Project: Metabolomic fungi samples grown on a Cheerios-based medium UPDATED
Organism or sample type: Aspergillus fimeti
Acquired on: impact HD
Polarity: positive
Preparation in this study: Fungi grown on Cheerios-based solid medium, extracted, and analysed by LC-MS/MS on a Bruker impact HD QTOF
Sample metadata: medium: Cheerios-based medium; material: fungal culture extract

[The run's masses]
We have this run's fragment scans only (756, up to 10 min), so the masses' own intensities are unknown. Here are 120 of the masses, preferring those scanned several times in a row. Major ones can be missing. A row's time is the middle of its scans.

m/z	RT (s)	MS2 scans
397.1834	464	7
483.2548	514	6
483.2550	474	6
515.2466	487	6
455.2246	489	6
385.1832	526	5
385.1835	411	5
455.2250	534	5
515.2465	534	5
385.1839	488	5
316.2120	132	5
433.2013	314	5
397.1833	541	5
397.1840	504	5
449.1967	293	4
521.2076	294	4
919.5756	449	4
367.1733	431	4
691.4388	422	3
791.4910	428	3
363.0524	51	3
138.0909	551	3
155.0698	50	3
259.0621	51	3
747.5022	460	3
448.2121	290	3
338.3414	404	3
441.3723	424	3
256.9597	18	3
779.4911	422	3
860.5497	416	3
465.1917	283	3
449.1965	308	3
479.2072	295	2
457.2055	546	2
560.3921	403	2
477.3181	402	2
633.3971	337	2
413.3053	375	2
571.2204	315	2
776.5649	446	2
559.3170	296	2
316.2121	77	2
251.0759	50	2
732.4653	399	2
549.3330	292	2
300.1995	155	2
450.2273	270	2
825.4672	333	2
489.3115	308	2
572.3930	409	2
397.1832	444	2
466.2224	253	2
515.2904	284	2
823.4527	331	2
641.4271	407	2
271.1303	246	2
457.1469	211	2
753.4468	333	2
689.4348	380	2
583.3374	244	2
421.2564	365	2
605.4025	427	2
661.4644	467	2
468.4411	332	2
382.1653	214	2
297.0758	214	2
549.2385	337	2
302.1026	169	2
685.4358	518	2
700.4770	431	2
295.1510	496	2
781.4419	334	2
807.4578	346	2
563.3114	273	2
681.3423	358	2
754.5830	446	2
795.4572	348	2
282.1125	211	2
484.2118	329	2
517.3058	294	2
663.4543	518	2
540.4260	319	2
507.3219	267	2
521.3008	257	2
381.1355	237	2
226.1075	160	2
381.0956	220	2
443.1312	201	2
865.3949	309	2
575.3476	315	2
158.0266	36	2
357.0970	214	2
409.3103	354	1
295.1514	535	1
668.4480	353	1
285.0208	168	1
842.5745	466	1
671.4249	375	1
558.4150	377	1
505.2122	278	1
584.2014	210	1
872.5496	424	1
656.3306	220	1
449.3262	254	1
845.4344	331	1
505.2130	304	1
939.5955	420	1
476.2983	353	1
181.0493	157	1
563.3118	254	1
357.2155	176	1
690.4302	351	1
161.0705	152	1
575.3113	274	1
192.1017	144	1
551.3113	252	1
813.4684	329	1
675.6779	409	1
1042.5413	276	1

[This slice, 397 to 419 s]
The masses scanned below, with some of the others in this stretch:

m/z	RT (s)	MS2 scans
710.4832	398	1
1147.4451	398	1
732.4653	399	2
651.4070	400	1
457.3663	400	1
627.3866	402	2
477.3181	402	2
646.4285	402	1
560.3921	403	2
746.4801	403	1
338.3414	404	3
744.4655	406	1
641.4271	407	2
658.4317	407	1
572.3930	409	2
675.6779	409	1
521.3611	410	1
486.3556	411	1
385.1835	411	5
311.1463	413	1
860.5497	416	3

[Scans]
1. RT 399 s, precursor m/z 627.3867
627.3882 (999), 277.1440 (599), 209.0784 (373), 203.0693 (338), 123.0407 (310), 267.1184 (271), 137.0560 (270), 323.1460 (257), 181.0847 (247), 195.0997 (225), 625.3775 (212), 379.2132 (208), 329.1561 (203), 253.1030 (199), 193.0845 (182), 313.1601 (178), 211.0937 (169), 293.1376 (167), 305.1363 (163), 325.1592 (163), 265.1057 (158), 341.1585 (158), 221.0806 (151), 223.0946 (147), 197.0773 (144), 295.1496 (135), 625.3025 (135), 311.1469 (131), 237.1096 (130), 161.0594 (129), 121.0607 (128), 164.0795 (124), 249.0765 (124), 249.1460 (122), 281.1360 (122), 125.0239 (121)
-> Ion formula probably C35H56NaO8+. Estimated probability 0.53.
Assigned peaks:
123.0407 C5H8NaO2+
125.0239 C6H5O3+
161.0594 C10H9O2+
181.0847 C10H13O3+
195.0997 C9H16NaO3+
197.0773 C8H14NaO4+
203.0693 C12H11O3+
209.0784 C9H14NaO4+
211.0937 C9H16NaO4+
221.0806 C12H13O4+
223.0946 C10H16NaO4+
237.1096 C11H18NaO4+
249.1460 C13H22NaO3+
265.1057 C14H17O5+
281.1360 C13H22NaO5+
293.1376 C16H21O5+
305.1363 C15H22NaO5+
311.1469 C14H24NaO6+
323.1460 C15H24NaO6+
329.1561 C14H26NaO7+
341.1585 C17H25O7+
627.3882 C35H56NaO8+ precursor

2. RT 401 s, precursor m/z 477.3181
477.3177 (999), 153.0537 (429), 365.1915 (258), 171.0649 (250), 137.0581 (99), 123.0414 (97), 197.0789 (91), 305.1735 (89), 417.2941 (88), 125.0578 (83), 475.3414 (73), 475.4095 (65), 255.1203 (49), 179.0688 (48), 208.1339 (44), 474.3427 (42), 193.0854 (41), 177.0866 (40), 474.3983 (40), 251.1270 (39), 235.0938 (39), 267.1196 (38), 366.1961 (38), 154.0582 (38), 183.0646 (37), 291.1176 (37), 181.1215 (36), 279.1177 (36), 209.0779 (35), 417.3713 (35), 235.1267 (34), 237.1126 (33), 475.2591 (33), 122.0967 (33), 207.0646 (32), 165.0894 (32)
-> Ion C26H46NaO6+, likely [M+Na]+ of C26H46O6; structure open. A better scan would help confirm this. Estimated probability 0.84.
Assigned peaks:
123.0414 C5H8NaO2+
125.0578 C5H10NaO2+
153.0537 C8H9O3+
171.0649 C8H11O4+
181.1215 C11H17O2+
183.0646 C9H11O4+
193.0854 C11H13O3+
197.0789 C8H14NaO4+
207.0646 C11H11O4+
209.0779 C9H14NaO4+
235.0938 C11H16NaO4+
237.1126 C13H17O4+
251.1270 C14H19O4+
255.1203 C11H20NaO5+
267.1196 C12H20NaO5+
365.1915 C18H30NaO6+
477.3177 C26H46NaO6+ precursor

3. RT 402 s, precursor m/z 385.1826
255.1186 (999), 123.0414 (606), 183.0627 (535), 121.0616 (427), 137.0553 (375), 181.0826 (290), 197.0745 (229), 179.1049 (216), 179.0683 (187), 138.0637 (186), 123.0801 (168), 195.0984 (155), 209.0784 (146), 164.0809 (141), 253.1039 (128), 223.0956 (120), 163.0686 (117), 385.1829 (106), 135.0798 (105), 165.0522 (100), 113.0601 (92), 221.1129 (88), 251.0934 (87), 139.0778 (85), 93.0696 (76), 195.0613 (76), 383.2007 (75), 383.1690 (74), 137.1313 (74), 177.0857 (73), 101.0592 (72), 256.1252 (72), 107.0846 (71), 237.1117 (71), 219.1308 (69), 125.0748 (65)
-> By mass alone: 135.0798 C9H11O+, 123.0801 C8H11O+, 101.0592 C5H9O2+, 93.0696 C7H9+.

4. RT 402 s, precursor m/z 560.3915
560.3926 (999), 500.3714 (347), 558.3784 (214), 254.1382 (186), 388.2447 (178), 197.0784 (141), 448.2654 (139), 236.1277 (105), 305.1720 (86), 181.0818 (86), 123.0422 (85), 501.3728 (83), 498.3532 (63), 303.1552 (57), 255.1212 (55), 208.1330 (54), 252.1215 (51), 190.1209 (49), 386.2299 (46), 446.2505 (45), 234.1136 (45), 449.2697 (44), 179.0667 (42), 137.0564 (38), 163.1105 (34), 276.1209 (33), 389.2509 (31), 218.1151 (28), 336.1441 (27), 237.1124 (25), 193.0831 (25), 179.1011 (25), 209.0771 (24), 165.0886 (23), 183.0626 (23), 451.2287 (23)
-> Ion C31H55NNaO6+, likely [M+Na]+ of C31H55NO6; structure open. Estimated probability 0.70.
Assigned peaks:
123.0422 C5H8NaO2+
137.0564 C6H10NaO2+
163.1105 C11H15O+
165.0886 C8H14NaO2+
179.0667 C8H12NaO3+
183.0626 C7H12NaO4+
193.0831 C9H14NaO3+
197.0784 C8H14NaO4+
208.1330 C12H18NO2+
209.0771 C9H14NaO4+
218.1151 C11H17NNaO2+
236.1277 C13H18NO3+
237.1124 C13H17O4+
252.1215 C13H18NO4+
254.1382 C13H20NO4+
255.1212 C13H19O5+
276.1209 C13H19NNaO4+
303.1552 C16H24NaO4+
305.1720 C16H26NaO4+
386.2299 C21H33NNaO4+
388.2447 C21H35NNaO4+
446.2505 C23H37NNaO6+
448.2654 C23H39NNaO6+
498.3532 C29H49NNaO4+ loss of C2H6O2
560.3926 C31H55NNaO6+ precursor

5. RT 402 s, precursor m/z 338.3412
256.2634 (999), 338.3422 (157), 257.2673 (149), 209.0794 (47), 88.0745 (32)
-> Likely N-cyclohexylhexadecanamide, CCCCCCCCCCCCCCCC(=O)NC1CCCCC1 or a close isomer (C22H43NO, [M+H]+). Estimated probability 0.74. Likely class: Fatty Acyls.
Assigned peaks:
256.2634 C16H34NO+ loss of C6H10
338.3422 C22H44NO+ precursor

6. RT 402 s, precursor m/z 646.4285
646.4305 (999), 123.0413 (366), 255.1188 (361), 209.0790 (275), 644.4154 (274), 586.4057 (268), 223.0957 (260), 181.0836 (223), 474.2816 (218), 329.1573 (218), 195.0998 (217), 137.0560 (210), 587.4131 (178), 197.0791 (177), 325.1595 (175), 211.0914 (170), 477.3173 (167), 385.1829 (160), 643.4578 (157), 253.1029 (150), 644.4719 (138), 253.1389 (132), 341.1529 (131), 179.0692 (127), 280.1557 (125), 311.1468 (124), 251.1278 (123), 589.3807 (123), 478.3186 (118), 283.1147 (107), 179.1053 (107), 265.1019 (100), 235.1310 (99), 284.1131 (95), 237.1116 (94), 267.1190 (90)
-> Precursor loses C2H4O2 to 586.4057.

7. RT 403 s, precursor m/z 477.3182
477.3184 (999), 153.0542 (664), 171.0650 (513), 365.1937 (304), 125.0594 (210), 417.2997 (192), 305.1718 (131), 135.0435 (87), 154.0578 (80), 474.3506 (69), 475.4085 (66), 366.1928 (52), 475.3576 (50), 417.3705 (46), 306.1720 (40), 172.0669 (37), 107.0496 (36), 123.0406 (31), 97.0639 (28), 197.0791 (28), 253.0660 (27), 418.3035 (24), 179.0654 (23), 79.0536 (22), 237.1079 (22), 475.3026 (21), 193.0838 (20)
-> Ion C26H46NaO6+, likely [M+Na]+ of C26H46O6; structure open. Estimated probability 0.89.
Assigned peaks:
97.0639 C6H9O+
107.0496 C7H7O+
123.0406 C5H8NaO2+
125.0594 C7H9O2+
135.0435 C8H7O2+
153.0542 C8H9O3+
171.0650 C8H11O4+
305.1718 C16H26NaO4+
365.1937 C18H30NaO6+
417.2997 C26H41O4+
477.3184 C26H46NaO6+ precursor
Structure candidates for C26H46O6 [M+Na]+, most likely first:
CCCCC(CC)COC(=O)C1CCC(OC(C)=O)CC1C(=O)OCC(CC)CCCC (in silico), p=6%
CCCCC(CC)COC(=O)C1CC(OC(C)=O)CC(C(=O)OCC(CC)CCCC)C1 (in silico), p=4%
something else, p=90%

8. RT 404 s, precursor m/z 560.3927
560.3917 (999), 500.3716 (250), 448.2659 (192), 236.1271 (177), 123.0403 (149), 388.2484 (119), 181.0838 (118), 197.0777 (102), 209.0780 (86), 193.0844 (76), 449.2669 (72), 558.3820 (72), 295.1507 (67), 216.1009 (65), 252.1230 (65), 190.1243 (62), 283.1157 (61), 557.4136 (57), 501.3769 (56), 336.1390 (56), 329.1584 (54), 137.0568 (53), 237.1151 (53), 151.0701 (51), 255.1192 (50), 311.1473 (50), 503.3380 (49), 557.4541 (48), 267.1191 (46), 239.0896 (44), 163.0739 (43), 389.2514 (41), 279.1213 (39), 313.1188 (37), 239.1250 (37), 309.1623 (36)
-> Ion formula probably C31H55NNaO6+. A better scan would help confirm this. Estimated probability 0.72.
Assigned peaks:
137.0568 C6H10NaO2+
181.0838 C8H14NaO3+
197.0777 C8H14NaO4+
209.0780 C9H14NaO4+
216.1009 C13H14NO2+
236.1271 C13H18NO3+
237.1151 C16H15NO+•
239.1250 C11H20NaO4+
252.1230 C13H18NO4+
255.1192 C11H20NaO5+
267.1191 C12H20NaO5+
279.1213 C15H19O5+
283.1157 C12H20NaO6+
295.1507 C14H24NaO5+
311.1473 C16H23O6+
448.2659 C23H39NNaO6+
560.3917 C31H55NNaO6+ precursor

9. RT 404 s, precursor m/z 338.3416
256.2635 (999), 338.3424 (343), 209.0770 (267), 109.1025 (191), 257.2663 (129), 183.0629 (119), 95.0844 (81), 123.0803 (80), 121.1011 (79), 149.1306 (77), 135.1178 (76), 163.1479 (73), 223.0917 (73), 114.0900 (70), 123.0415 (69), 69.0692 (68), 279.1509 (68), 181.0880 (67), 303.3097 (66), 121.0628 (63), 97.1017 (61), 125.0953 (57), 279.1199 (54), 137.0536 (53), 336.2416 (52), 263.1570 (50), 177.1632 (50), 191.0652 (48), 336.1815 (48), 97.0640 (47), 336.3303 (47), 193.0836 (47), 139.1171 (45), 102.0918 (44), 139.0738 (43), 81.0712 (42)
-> Ion C22H44NO+, likely [M+H]+ of C22H43NO; structure open. Estimated probability 0.76.
Assigned peaks:
69.0692 C5H9+
95.0844 C7H11+
97.0640 C6H9O+
97.1017 C7H13+
102.0918 C5H12NO+
121.1011 C9H13+
123.0803 C8H11O+
125.0953 C8H13O+
163.1479 C12H19+
177.1632 C13H21+
256.2635 C16H34NO+ loss of C6H10
338.3424 C22H44NO+ precursor

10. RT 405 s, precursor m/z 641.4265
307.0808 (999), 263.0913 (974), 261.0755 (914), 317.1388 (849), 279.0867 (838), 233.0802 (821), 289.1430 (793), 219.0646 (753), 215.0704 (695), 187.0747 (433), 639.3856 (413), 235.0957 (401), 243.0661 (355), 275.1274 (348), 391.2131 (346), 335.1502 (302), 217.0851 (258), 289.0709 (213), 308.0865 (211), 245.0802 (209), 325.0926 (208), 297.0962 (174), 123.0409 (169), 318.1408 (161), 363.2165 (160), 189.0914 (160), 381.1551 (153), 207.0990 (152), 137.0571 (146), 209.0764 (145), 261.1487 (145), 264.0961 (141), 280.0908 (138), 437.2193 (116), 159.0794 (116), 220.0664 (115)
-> Ion formula probably C35H61O10+. Another ion of the same compound would help confirm this. Estimated probability 0.65.
Assigned peaks:
159.0794 C11H11O+
187.0747 C12H11O2+
189.0914 C12H13O2+
215.0704 C13H11O3+
217.0851 C13H13O3+
219.0646 C12H11O4+
233.0802 C13H13O4+
235.0957 C13H15O4+
245.0802 C14H13O4+
261.0755 C14H13O5+
261.1487 C16H21O3+
263.0913 C14H15O5+
275.1274 C16H19O4+
279.0867 C14H15O6+
289.0709 C15H13O6+
289.1430 C17H21O4+
297.0962 C14H17O7+
307.0808 C15H15O7+
317.1388 C18H21O5+
363.2165 C21H31O5+

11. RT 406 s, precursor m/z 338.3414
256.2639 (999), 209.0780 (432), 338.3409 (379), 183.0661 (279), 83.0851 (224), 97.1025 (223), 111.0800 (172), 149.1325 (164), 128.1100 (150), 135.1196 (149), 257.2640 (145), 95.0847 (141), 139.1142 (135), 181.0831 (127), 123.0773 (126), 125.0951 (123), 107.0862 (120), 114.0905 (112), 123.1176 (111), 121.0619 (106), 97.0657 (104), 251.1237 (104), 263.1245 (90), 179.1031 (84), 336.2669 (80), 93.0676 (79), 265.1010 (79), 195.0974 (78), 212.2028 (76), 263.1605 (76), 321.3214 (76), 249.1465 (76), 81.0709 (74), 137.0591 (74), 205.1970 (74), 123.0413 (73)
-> Ion formula probably C22H44NO+.

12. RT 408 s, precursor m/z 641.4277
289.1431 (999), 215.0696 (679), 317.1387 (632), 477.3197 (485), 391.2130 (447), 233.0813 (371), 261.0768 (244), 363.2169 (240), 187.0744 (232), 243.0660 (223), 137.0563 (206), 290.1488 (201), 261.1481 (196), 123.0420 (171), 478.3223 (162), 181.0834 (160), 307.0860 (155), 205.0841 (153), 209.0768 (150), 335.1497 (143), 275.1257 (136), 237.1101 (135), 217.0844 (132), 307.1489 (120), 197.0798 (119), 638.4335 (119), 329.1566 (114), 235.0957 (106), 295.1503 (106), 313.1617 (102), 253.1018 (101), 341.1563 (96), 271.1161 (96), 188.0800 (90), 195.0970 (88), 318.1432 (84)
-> Ion formula probably C35H61O10+. Another ion of the same compound would help confirm this. Estimated probability 0.70.
Assigned peaks:
187.0744 C12H11O2+
197.0798 C10H13O4+
215.0696 C13H11O3+
233.0813 C13H13O4+
235.0957 C13H15O4+
261.1481 C16H21O3+
271.1161 C13H19O6+
289.1431 C17H21O4+
317.1387 C18H21O5+
363.2169 C21H31O5+
477.3197 C28H45O6+

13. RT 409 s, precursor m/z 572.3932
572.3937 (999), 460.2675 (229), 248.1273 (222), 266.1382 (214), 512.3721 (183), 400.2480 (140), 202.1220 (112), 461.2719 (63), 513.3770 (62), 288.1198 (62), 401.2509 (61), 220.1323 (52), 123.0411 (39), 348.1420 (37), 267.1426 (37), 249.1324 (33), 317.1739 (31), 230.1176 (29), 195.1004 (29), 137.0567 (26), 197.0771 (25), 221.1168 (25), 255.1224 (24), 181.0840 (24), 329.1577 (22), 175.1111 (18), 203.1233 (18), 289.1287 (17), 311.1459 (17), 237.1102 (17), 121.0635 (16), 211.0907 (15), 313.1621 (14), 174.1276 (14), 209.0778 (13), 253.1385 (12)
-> Precursor loses C2H4O2 to 512.3721. By mass alone: 174.1276 C12H16N+.

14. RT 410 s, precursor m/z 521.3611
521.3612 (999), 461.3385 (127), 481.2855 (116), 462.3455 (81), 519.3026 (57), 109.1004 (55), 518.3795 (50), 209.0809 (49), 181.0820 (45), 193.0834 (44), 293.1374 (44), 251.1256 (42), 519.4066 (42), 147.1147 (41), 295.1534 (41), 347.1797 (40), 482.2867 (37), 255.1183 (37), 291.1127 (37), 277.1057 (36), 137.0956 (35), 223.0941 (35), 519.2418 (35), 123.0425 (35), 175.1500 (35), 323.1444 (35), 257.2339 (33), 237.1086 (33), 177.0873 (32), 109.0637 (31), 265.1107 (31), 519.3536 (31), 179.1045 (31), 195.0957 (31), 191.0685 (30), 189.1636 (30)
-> Precursor loses C2H4O2 to 461.3385. By mass alone: 137.0956 C9H13O+, 109.1004 C8H13+.

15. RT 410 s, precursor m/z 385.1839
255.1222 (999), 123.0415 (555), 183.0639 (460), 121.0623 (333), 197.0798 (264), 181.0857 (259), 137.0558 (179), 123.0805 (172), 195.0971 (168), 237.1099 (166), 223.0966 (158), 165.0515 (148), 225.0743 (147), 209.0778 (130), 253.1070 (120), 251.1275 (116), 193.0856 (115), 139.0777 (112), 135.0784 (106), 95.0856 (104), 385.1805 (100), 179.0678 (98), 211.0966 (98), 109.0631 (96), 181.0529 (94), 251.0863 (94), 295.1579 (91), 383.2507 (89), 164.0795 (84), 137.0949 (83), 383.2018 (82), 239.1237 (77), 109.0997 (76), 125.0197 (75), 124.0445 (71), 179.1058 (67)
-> Ion formula probably C17H30NaO8+. Estimated probability 0.60.
Assigned peaks:
95.0856 C7H11+
109.0631 C5H10NaO+
121.0623 C6H10NaO+
123.0415 C5H8NaO2+
123.0805 C8H11O+
125.0197 C4H6NaO3+
135.0784 C7H12NaO+
137.0949 C9H13O+
165.0515 C7H10NaO3+
179.0678 C8H12NaO3+
179.1058 C11H15O2+
181.0857 C10H13O3+
183.0639 C9H11O4+
193.0856 C11H13O3+
197.0798 C10H13O4+
209.0778 C9H14NaO4+
211.0966 C11H15O4+
237.1099 C11H18NaO4+
251.1275 C14H19O4+
255.1222 C13H19O5+
385.1805 C17H30NaO8+ precursor

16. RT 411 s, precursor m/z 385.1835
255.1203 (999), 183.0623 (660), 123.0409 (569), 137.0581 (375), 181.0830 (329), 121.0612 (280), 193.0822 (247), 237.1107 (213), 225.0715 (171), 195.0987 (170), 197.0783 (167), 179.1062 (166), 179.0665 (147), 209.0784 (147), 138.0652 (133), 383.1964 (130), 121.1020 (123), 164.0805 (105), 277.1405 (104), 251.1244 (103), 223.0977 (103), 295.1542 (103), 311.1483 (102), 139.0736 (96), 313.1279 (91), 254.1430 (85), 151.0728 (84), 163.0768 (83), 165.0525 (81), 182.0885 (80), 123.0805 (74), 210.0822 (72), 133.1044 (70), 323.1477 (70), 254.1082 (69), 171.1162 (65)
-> Ion formula probably C17H30NaO8+. Estimated probability 0.60.
Assigned peaks:
121.0612 C6H10NaO+
123.0409 C5H8NaO2+
123.0805 C8H11O+
139.0736 C6H12NaO2+
151.0728 C7H12NaO2+
165.0525 C7H10NaO3+
171.1162 C13H15+
179.1062 C11H15O2+
181.0830 C8H14NaO3+
183.0623 C7H12NaO4+
193.0822 C9H14NaO3+
195.0987 C9H16NaO3+
197.0783 C8H14NaO4+
209.0784 C9H14NaO4+
251.1244 C12H20NaO4+
255.1203 C11H20NaO5+
277.1405 C14H22NaO4+
295.1542 C16H23O5+
311.1483 C16H23O6+

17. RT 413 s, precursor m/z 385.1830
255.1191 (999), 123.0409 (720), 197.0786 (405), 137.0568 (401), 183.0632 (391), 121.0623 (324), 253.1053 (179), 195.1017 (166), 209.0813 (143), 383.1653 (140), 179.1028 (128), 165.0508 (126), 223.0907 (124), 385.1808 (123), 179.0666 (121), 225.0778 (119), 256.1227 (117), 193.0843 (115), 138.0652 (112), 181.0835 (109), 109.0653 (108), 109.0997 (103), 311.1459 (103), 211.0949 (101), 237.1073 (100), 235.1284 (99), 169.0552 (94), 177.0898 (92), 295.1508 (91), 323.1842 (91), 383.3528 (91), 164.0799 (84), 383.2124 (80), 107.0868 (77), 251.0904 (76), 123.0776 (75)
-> Ion formula probably C17H30NaO8+. Estimated probability 0.60.
Assigned peaks:
109.0653 C7H9O+
121.0623 C6H10NaO+
123.0409 C5H8NaO2+
123.0776 C6H12NaO+
137.0568 C6H10NaO2+
177.0898 C11H13O2+
179.0666 C8H12NaO3+
181.0835 C8H14NaO3+
183.0632 C7H12NaO4+
195.1017 C11H15O3+
197.0786 C8H14NaO4+
209.0813 C11H13O4+
255.1191 C11H20NaO5+
295.1508 C14H24NaO5+ loss of C3H6O3
311.1459 C14H24NaO6+ loss of C3H6O2
385.1808 C17H30NaO8+ precursor

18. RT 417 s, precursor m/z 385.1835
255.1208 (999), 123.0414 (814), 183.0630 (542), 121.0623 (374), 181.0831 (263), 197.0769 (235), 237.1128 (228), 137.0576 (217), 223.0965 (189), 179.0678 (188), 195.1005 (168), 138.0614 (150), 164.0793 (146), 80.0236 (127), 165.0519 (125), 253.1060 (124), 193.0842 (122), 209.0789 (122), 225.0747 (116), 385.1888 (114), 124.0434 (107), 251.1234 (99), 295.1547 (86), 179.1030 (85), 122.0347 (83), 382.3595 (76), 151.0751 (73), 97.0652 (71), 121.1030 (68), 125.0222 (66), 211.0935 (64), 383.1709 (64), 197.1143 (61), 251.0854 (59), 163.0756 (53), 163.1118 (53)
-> Ion formula probably C17H30NaO8+. Estimated probability 0.60.
Assigned peaks:
97.0652 C6H9O+
121.0623 C6H10NaO+
123.0414 C5H8NaO2+
125.0222 C6H5O3+
137.0576 C6H10NaO2+
151.0751 C9H11O2+
163.0756 C10H11O2+
163.1118 C11H15O+
165.0519 C7H10NaO3+
179.0678 C8H12NaO3+
179.1030 C9H16NaO2+
181.0831 C8H14NaO3+
183.0630 C7H12NaO4+
195.1005 C11H15O3+
197.1143 C9H18NaO3+
209.0789 C9H14NaO4+
211.0935 C9H16NaO4+
255.1208 C11H20NaO5+

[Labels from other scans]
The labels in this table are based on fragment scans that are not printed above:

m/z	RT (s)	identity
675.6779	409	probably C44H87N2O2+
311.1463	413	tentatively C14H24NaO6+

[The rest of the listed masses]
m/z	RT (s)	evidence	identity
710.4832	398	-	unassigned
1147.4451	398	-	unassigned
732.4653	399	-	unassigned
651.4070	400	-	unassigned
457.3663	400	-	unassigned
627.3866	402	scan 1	tentatively C35H56NaO8+
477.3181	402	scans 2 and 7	probably C26H46O6 [M+Na]+
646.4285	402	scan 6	unassigned
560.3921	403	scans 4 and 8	probably C31H55NO6 [M+Na]+
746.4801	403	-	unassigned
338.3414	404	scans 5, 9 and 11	likely N-cyclohexylhexadecanamide or an isomer, C22H43NO [M+H]+, usually a lab contaminant
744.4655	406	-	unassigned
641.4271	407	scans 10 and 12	tentatively C35H61O10+
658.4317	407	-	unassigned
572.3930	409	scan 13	unassigned
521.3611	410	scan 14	unassigned
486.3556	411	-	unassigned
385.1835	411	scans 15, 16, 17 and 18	tentatively C17H30NaO8+
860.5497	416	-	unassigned